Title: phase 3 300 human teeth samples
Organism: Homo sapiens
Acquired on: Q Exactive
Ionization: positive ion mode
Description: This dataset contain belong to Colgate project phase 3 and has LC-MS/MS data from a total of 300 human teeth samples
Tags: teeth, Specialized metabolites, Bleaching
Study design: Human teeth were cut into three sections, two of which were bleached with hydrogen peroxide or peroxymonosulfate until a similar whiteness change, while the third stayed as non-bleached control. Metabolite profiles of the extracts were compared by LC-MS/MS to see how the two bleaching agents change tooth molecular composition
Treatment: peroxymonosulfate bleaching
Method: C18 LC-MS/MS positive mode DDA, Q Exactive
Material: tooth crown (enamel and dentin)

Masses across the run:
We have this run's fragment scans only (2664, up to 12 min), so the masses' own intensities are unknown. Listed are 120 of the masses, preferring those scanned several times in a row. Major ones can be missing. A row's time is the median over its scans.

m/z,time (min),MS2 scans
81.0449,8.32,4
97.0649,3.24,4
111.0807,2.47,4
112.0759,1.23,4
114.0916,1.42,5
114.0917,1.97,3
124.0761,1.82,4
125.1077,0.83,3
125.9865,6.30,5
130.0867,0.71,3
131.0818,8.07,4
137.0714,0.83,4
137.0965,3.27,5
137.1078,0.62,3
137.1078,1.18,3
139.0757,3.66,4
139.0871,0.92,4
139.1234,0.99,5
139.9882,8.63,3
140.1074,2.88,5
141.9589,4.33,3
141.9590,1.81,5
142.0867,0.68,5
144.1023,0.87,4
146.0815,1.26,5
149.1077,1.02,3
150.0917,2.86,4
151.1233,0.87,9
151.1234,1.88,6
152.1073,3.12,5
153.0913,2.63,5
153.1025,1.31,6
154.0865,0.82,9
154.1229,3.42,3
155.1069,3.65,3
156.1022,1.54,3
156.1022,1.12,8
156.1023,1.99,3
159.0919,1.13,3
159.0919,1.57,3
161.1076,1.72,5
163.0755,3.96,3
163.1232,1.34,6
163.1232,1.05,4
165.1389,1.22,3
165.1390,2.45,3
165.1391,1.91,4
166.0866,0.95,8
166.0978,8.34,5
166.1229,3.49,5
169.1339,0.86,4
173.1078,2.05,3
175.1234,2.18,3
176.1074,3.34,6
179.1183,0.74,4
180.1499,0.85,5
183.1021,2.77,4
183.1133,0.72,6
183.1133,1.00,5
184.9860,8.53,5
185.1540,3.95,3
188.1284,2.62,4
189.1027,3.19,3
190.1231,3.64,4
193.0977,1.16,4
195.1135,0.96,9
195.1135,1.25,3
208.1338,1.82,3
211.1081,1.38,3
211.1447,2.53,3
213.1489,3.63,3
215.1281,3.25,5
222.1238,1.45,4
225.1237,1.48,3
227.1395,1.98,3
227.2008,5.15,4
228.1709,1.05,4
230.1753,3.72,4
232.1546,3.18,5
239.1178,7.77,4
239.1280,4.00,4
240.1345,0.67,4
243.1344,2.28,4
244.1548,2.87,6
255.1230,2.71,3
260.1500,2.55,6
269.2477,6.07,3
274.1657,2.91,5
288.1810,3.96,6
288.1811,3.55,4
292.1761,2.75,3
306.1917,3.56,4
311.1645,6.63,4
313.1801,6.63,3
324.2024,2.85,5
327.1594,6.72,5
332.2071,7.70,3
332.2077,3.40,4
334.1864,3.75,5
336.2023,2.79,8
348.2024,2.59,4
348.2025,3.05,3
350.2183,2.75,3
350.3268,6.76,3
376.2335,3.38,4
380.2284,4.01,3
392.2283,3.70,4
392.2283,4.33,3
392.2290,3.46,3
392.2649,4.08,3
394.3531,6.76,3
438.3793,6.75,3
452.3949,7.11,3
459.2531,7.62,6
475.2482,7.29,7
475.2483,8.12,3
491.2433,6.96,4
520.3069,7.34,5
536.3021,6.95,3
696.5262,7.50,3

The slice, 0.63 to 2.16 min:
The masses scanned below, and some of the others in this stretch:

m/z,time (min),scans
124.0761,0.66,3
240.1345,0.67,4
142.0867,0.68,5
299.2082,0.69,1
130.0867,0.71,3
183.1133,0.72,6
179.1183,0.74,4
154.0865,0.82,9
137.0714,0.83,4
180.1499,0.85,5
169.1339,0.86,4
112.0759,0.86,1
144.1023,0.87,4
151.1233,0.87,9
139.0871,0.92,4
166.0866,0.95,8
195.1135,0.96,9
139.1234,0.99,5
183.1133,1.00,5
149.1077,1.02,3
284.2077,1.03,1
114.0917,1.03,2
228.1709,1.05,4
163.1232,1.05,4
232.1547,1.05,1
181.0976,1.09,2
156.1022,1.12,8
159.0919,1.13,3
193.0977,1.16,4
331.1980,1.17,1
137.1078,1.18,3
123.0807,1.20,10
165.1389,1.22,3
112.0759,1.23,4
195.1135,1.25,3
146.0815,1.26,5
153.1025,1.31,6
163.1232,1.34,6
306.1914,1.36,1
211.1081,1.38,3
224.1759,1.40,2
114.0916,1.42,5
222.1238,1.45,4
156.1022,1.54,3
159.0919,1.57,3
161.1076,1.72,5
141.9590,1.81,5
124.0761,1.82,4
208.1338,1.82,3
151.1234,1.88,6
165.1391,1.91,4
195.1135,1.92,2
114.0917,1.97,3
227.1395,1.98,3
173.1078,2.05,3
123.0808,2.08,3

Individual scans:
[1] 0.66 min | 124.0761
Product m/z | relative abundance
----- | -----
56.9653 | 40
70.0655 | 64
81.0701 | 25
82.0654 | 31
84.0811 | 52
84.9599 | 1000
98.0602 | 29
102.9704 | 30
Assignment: Tentative composition C7H10NO+. This ion alone may not settle the call. Some main peaks are unassigned, so the spectrum may be mixed.

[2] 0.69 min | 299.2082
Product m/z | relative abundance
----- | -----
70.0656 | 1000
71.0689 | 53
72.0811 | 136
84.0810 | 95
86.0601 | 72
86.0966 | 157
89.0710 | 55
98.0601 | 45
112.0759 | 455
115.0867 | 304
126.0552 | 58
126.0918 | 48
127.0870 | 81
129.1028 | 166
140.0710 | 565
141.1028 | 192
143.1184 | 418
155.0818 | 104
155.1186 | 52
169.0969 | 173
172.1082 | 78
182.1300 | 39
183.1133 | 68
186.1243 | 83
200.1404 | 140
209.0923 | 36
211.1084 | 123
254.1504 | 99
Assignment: Formula candidates: C14H27N4O3+ 0.56. If right, neutral C14H26N4O3, [M+H]+. If C14H27N4O3+: fragment formulas: 254.1504 C12H20N3O3+, 211.1084 C10H15N2O3+, 200.1404 C9H18N3O2+, 186.1243 C8H16N3O2+, 183.1133 C9H15N2O2+, 172.1082 C7H14N3O2+, 169.0969 C8H13N2O2+, 155.1186 C8H15N2O+, 155.0818 C7H11N2O2+, 143.1184 C7H15N2O+, 141.1028 C7H13N2O+, 140.0710 C7H10NO2+, 129.1028 C6H13N2O+, 127.0870 C6H11N2O+, 126.0918 C7H12NO+, 126.0552 C6H8NO2+, 115.0867 C5H11N2O+, 112.0759 C6H10NO+, 98.0601 C5H8NO+, 89.0710 C3H9N2O+, 86.0966 C5H12N+, 86.0601 C4H8NO+, 84.0810 C5H10N+, 72.0811 C4H10N+, 70.0656 C4H8N+.

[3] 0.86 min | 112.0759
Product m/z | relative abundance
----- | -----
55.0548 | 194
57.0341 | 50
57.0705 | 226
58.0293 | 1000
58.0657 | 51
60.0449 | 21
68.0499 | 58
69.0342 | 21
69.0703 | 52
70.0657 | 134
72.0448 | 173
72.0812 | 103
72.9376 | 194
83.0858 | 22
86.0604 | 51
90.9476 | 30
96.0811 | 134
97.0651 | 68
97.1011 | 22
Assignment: The ion is C6H10NO+. Confidence 1.00.
Annotated peaks:
- 55.0548 = C4H7+
- 57.0341 = C3H5O+
- 57.0705 = C4H9+
- 58.0293 = C2H4NO+
- 58.0657 = C3H8N+
- 68.0499 = C4H6N+
- 69.0703 = C5H9+
- 70.0657 = C4H8N+
- 72.0448 = C3H6NO+
- 86.0604 = C4H8NO+

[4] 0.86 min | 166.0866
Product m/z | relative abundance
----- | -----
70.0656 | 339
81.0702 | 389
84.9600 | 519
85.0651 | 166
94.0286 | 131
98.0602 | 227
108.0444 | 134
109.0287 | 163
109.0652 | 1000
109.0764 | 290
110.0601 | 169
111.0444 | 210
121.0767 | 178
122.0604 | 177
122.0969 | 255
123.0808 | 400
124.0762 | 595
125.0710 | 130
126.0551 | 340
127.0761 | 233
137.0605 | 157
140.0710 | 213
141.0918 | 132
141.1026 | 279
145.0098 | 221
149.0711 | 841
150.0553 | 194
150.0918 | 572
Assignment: The ion is C9H12NO2+. Confidence 0.97.
Annotated peaks:
- 70.0656 = C4H8N+
- 81.0702 = C6H9+
- 85.0651 = C5H9O+
- 94.0286 = C5H4NO+
- 98.0602 = C5H8NO+
- 108.0444 = C6H6NO+
- 109.0287 = C6H5O2+
- 109.0652 = C7H9O+
- 110.0601 = C6H8NO+
- 111.0444 = C6H7O2+
- 122.0604 = C7H8NO+
- 122.0969 = C8H12N+
- 124.0762 = C7H10NO+
- 126.0551 = C6H8NO2+
- 127.0761 = C7H11O2+
- 137.0605 = C8H9O2+
- 140.0710 = C7H10NO2+
- 150.0553 = C8H8NO2+

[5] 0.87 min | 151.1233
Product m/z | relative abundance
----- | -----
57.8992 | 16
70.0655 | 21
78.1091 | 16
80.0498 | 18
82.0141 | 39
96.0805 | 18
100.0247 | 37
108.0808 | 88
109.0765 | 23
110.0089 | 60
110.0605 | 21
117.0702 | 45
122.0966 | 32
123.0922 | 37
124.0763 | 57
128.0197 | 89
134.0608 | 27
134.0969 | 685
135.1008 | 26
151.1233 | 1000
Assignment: The ion is C9H15N2+. Confidence 0.97.
Annotated peaks:
- 108.0808 = C7H10N+
- 122.0966 = C8H12N+
- 134.0969 = C9H12N+
- 151.1233 = precursor

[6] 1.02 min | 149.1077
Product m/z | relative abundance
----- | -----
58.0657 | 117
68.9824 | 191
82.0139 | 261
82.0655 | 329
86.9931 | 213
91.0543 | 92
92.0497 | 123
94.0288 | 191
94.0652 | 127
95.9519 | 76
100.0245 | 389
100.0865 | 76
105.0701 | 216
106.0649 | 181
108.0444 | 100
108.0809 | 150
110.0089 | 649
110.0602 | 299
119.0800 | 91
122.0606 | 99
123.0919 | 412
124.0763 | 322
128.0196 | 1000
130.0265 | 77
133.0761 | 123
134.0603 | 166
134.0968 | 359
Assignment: The ion is C9H13N2+. This scan alone may not settle the call. Some main peaks are unassigned, so the spectrum may be mixed.

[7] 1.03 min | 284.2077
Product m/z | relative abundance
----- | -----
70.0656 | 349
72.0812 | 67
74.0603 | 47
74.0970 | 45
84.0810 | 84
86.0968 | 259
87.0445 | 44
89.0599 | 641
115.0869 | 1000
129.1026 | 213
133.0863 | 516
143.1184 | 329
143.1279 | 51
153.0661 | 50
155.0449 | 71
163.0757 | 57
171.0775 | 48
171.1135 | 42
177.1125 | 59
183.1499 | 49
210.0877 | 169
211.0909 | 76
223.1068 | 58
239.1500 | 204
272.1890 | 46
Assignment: The ion is C12H30NO6+. Confidence 0.94. Class: Organooxygen compounds. This scan alone may not settle the call.
Annotated peaks:
- 87.0445 = C4H7O2+
- 89.0599 = C4H9O2+
- 133.0863 = C6H13O3+
- 239.1500 = C10H23O6+

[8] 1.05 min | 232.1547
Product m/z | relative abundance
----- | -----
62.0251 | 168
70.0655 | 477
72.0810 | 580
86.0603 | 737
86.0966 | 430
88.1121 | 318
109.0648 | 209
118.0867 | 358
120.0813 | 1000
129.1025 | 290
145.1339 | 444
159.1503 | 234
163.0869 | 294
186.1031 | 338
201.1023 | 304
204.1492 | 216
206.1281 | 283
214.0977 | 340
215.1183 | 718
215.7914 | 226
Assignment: Precursor loses C6H10O4 to 86.0966. By mass alone: 118.0867 C5H12NO2+, 88.1121 C5H14N+, 86.0966 C5H12N+, 86.0603 C4H8NO+, 72.0810 C4H10N+, 70.0655 C4H8N+. Often a marker: 86.0966 (leucine or isoleucine immonium), 70.0655 (proline immonium); isomers are possible.

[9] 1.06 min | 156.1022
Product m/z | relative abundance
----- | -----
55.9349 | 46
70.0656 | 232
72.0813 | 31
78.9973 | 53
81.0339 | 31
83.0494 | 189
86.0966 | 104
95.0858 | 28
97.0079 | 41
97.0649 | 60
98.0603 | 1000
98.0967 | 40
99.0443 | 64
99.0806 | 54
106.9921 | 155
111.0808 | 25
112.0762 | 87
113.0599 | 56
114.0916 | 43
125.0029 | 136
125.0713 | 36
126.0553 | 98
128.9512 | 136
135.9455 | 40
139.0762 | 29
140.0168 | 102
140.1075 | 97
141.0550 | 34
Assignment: Likely formula C8H13NO2 ([M+H]+, ion C8H14NO2+). Confidence 0.85.
Annotated peaks:
- 70.0656 = C4H8N+
- 83.0494 = C5H7O+
- 86.0966 = C5H12N+
- 97.0649 = C6H9O+
- 98.0603 = C5H8NO+
- 98.0967 = C6H12N+
- 99.0443 = C5H7O2+
- 99.0806 = C6H11O+
- 112.0762 = C6H10NO+
- 113.0599 = C6H9O2+
- 114.0916 = C6H12NO+
- 126.0553 = C6H8NO2+

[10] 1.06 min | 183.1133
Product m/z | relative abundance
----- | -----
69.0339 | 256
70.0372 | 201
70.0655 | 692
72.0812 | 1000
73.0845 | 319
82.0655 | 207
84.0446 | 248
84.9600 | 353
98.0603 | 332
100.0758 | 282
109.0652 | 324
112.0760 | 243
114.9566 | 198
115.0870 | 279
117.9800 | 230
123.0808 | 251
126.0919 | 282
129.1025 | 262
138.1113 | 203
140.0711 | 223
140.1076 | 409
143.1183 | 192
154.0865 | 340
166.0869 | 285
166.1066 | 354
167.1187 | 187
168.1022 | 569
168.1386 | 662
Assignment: Tentative composition C9H15N2O2+. Confidence 0.67.
Annotated peaks:
- 69.0339 = C4H5O+
- 70.0655 = C4H8N+
- 72.0812 = C4H10N+
- 82.0655 = C5H8N+
- 84.0446 = C4H6NO+
- 98.0603 = C5H8NO+
- 100.0758 = C5H10NO+
- 109.0652 = C7H9O+
- 112.0760 = C6H10NO+
- 115.0870 = C5H11N2O+
- 126.0919 = C7H12NO+
- 129.1025 = C6H13N2O+
- 140.0711 = C7H10NO2+
- 140.1076 = C8H14NO+
- 154.0865 = C8H12NO2+
- 166.0869 = C9H12NO2+

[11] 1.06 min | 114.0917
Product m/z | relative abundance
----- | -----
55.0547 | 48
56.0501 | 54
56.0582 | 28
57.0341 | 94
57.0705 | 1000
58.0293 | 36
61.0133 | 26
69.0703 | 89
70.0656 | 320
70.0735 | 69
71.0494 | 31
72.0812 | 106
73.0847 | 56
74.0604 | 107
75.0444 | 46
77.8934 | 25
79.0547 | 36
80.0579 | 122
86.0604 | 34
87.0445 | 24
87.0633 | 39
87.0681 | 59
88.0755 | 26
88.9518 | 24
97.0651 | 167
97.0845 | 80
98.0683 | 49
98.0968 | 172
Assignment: Likely formula C6H11NO ([M+H]+, ion C6H12NO+). Confidence 0.80.
Annotated peaks:
- 55.0547 = C4H7+
- 56.0501 = C3H6N+
- 57.0341 = C3H5O+
- 57.0705 = C4H9+
- 69.0703 = C5H9+
- 70.0656 = C4H8N+
- 72.0812 = C4H10N+
- 74.0604 = C3H8NO+
- 97.0651 = C6H9O+

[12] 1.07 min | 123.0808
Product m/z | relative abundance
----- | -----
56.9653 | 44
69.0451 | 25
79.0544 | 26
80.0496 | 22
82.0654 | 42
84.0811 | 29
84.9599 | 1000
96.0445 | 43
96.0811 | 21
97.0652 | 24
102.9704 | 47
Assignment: The ion is C8H11O+. This scan alone may not settle the call. Some main peaks are unassigned, so the spectrum may be mixed.

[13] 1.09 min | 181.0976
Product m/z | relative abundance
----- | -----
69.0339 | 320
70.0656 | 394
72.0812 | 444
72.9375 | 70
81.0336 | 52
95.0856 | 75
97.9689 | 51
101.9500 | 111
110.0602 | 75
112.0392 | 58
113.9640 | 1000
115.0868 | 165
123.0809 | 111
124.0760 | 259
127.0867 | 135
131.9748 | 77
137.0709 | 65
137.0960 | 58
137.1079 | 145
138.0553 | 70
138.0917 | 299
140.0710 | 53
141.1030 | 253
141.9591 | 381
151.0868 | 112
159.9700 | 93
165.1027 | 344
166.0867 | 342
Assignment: The ion is C9H13N2O2+. This scan alone may not settle the call. Confidence 0.96.
Annotated peaks:
- 69.0339 = C4H5O+
- 70.0656 = C4H8N+
- 72.0812 = C4H10N+
- 81.0336 = C5H5O+
- 95.0856 = C7H11+
- 110.0602 = C6H8NO+
- 112.0392 = C5H6NO2+
- 115.0868 = C5H11N2O+
- 124.0760 = C7H10NO+
- 127.0867 = C6H11N2O+
- 137.0709 = C7H9N2O+
- 137.1079 = C8H13N2+
- 138.0553 = C7H8NO2+
- 138.0917 = C8H12NO+
- 140.0710 = C7H10NO2+
- 151.0868 = C8H11N2O+

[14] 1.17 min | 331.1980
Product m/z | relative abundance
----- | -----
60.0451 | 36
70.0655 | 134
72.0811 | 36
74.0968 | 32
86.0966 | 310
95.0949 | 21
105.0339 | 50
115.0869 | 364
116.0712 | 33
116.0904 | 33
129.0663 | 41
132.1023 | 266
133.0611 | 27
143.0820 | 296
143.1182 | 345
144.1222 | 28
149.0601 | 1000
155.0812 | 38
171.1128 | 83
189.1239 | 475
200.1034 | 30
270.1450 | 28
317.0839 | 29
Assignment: Tentative composition C14H27N4O5+. Confidence 0.83.
Chance of each structure for C14H26N4O5 [M+H]+:
- CC(N)C(=O)NC(C)C(=O)NC(C)C(=O)NC(C(=O)O)C(C)C, p=0.13
- CCC(C)C(NC(=O)CNC(=O)C(C)NC(=O)C(C)N)C(=O)O (in silico), p=0.08
- CC(C)CC(NC(=O)CNC(=O)C(C)NC(=O)C(C)N)C(=O)O (in silico), p=0.03
- other, p=0.76
Annotated peaks:
- 70.0655 = C4H8N+
- 86.0966 = C5H12N+
- 105.0339 = C7H5O+
- 115.0869 = C5H11N2O+
- 129.0663 = C5H9N2O2+
- 132.1023 = C6H14NO2+
- 143.0820 = C6H11N2O2+
- 143.1182 = C7H15N2O+
- 149.0601 = C9H9O2+
- 171.1128 = C8H15N2O2+
- 189.1239 = C8H17N2O3+

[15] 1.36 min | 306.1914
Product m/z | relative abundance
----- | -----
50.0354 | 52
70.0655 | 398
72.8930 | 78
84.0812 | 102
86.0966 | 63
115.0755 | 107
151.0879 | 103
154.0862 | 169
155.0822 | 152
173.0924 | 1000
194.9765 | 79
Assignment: Tentative composition C14H28NO6+. Some main peaks are unassigned, so the spectrum may be mixed.

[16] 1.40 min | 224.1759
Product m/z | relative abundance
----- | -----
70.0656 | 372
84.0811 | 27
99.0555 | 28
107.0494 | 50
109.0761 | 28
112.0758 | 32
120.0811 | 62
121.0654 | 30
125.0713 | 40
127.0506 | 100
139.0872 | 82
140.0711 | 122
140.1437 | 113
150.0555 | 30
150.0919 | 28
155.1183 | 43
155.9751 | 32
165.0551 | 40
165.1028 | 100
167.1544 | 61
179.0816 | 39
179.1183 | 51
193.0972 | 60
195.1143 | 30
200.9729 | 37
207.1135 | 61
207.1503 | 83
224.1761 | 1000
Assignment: Tentative composition C12H22N3O+. Confidence 0.72.
Annotated peaks:
- 70.0656 = C4H8N+
- 84.0811 = C5H10N+
- 99.0555 = C4H7N2O+
- 107.0494 = C7H7O+
- 109.0761 = C6H9N2+
- 112.0758 = C6H10NO+
- 120.0811 = C8H10N+
- 121.0654 = C8H9O+
- 125.0713 = C6H9N2O+
- 139.0872 = C7H11N2O+
- 140.1437 = C9H18N+
- 150.0919 = C9H12NO+
- 155.1183 = C8H15N2O+
- 165.1028 = C9H13N2O+
- 167.1544 = C10H19N2+
- 179.1183 = C10H15N2O+
- 207.1503 = C12H19N2O+
- 224.1761 = precursor

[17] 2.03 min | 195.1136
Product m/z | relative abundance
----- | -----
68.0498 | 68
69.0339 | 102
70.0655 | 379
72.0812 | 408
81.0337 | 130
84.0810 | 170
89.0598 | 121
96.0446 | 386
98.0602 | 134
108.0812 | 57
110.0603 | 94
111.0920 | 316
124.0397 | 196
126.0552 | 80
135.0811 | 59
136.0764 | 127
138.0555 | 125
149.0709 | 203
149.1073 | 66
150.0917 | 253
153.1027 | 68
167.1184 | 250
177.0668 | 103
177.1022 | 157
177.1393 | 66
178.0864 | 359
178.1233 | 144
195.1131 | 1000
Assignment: Likely formula C10H14N2O2 ([M+H]+, ion C10H15N2O2+). Confidence 0.88.
Chance of each structure for C10H14N2O2 [M+H]+:
- O=C1C2CCCN2C(=O)C2CCCN12, p=0.09
- Laccarin, CC(O)=C1C(O)=NC2C1=NCCC2C, p=0.08
- other, p=0.83
Annotated peaks:
- 68.0498 = C4H6N+
- 69.0339 = C4H5O+
- 70.0655 = C4H8N+
- 72.0812 = C4H10N+
- 81.0337 = C5H5O+
- 84.0810 = C5H10N+
- 96.0446 = C5H6NO+
- 98.0602 = C5H8NO+
- 108.0812 = C7H10N+
- 110.0603 = C6H8NO+
- 111.0920 = C6H11N2+
- 124.0397 = C6H6NO2+
- 126.0552 = C6H8NO2+
- 135.0811 = C9H11O+
- 136.0764 = C8H10NO+
- 138.0555 = C7H8NO2+
- 149.0709 = C8H9N2O+
- 149.1073 = C9H13N2+
- 150.0917 = C9H12NO+
- 153.1027 = C8H13N2O+
- 167.1184 = C9H15N2O+
- 177.1022 = C10H13N2O+
- 178.0864 = C10H12NO2+
- 195.1131 = precursor

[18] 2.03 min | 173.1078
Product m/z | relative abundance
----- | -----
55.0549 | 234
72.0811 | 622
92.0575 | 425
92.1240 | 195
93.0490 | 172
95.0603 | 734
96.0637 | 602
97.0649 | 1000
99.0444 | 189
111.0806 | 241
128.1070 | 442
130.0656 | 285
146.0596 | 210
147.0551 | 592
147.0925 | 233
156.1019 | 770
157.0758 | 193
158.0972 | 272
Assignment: The ion is C11H13N2+. This scan alone may not settle the call. Some main peaks are unassigned, so the spectrum may be mixed.

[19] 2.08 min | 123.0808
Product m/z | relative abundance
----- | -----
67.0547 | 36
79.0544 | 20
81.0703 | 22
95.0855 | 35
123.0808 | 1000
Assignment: Likely formula C8H10O ([M+H]+, ion C8H11O+). Confidence 0.88.
Chance of each structure for C8H10O [M+H]+:
- 2-Phenylethanol, OCCc1ccccc1, p=0.07
- 2-Methylbenzyl alcohol, Cc1ccccc1CO, p=0.04
- 2,6-Xylenol, Cc1cccc(C)c1O, p=0.04
- 1-Phenylethanol, CC(O)c1ccccc1, p=0.03
- other, p=0.82
Annotated peaks:
- 67.0547 = C5H7+
- 79.0544 = C6H7+
- 81.0703 = C6H9+
- 95.0855 = C7H11+

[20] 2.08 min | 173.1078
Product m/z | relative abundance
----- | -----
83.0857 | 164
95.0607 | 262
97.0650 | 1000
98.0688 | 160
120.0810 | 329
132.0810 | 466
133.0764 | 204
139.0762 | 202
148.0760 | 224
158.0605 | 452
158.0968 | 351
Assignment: Tentative composition C11H13N2+. This scan alone may not settle the call. Some main peaks are unassigned, so the spectrum may be mixed.

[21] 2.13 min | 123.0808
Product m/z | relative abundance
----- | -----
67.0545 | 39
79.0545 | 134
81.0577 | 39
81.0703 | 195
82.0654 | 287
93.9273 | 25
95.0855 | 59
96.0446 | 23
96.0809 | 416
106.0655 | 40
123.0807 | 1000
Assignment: Likely formula C8H10O ([M+H]+, ion C8H11O+).

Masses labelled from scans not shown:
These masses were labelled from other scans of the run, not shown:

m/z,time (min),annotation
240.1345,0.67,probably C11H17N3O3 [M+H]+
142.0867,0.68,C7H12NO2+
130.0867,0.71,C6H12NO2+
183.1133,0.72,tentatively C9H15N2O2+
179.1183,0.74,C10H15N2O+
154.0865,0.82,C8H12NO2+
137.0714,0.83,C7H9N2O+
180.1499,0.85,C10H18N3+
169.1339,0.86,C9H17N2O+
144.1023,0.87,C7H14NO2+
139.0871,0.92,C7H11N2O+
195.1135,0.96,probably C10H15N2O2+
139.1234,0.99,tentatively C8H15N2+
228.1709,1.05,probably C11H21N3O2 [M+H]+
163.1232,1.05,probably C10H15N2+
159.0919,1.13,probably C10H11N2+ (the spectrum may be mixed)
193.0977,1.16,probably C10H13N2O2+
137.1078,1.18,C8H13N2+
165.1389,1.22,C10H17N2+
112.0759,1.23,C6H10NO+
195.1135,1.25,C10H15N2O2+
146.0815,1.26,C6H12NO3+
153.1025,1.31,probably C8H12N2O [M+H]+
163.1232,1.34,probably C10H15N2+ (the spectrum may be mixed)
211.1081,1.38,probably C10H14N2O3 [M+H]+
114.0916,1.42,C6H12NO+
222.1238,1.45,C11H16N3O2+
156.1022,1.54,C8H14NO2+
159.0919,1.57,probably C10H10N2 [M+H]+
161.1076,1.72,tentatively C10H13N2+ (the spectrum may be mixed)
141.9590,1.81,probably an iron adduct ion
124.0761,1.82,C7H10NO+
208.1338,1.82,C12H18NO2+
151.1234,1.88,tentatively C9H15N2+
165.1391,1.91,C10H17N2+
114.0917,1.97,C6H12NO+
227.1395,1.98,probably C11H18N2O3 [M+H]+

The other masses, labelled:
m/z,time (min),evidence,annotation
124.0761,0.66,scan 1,tentatively C7H10NO+ (the spectrum may be mixed)
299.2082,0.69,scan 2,unassigned
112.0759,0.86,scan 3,C6H10NO+
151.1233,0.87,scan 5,C9H15N2+
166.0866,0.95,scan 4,C9H12NO2+
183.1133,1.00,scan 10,tentatively C9H15N2O2+
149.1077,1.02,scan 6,probably C9H13N2+ (the spectrum may be mixed)
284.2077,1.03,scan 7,probably C12H30NO6+
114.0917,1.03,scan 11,probably C6H11NO [M+H]+
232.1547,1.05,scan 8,unassigned
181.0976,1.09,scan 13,probably C9H13N2O2+
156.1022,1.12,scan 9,probably C8H13NO2 [M+H]+
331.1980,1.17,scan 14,tentatively C14H27N4O5+
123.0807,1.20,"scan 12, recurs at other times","probably C8H11O+ (the spectrum may be mixed) (perhaps background, or a peak's tail)"
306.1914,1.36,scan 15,tentatively C14H28NO6+ (the spectrum may be mixed)
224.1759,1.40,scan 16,tentatively C12H22N3O+
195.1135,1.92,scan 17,probably C10H14N2O2 [M+H]+
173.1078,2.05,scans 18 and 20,probably C11H13N2+ (the spectrum may be mixed)
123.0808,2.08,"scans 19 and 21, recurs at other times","probably C8H10O [M+H]+ (perhaps background, or a peak's tail)"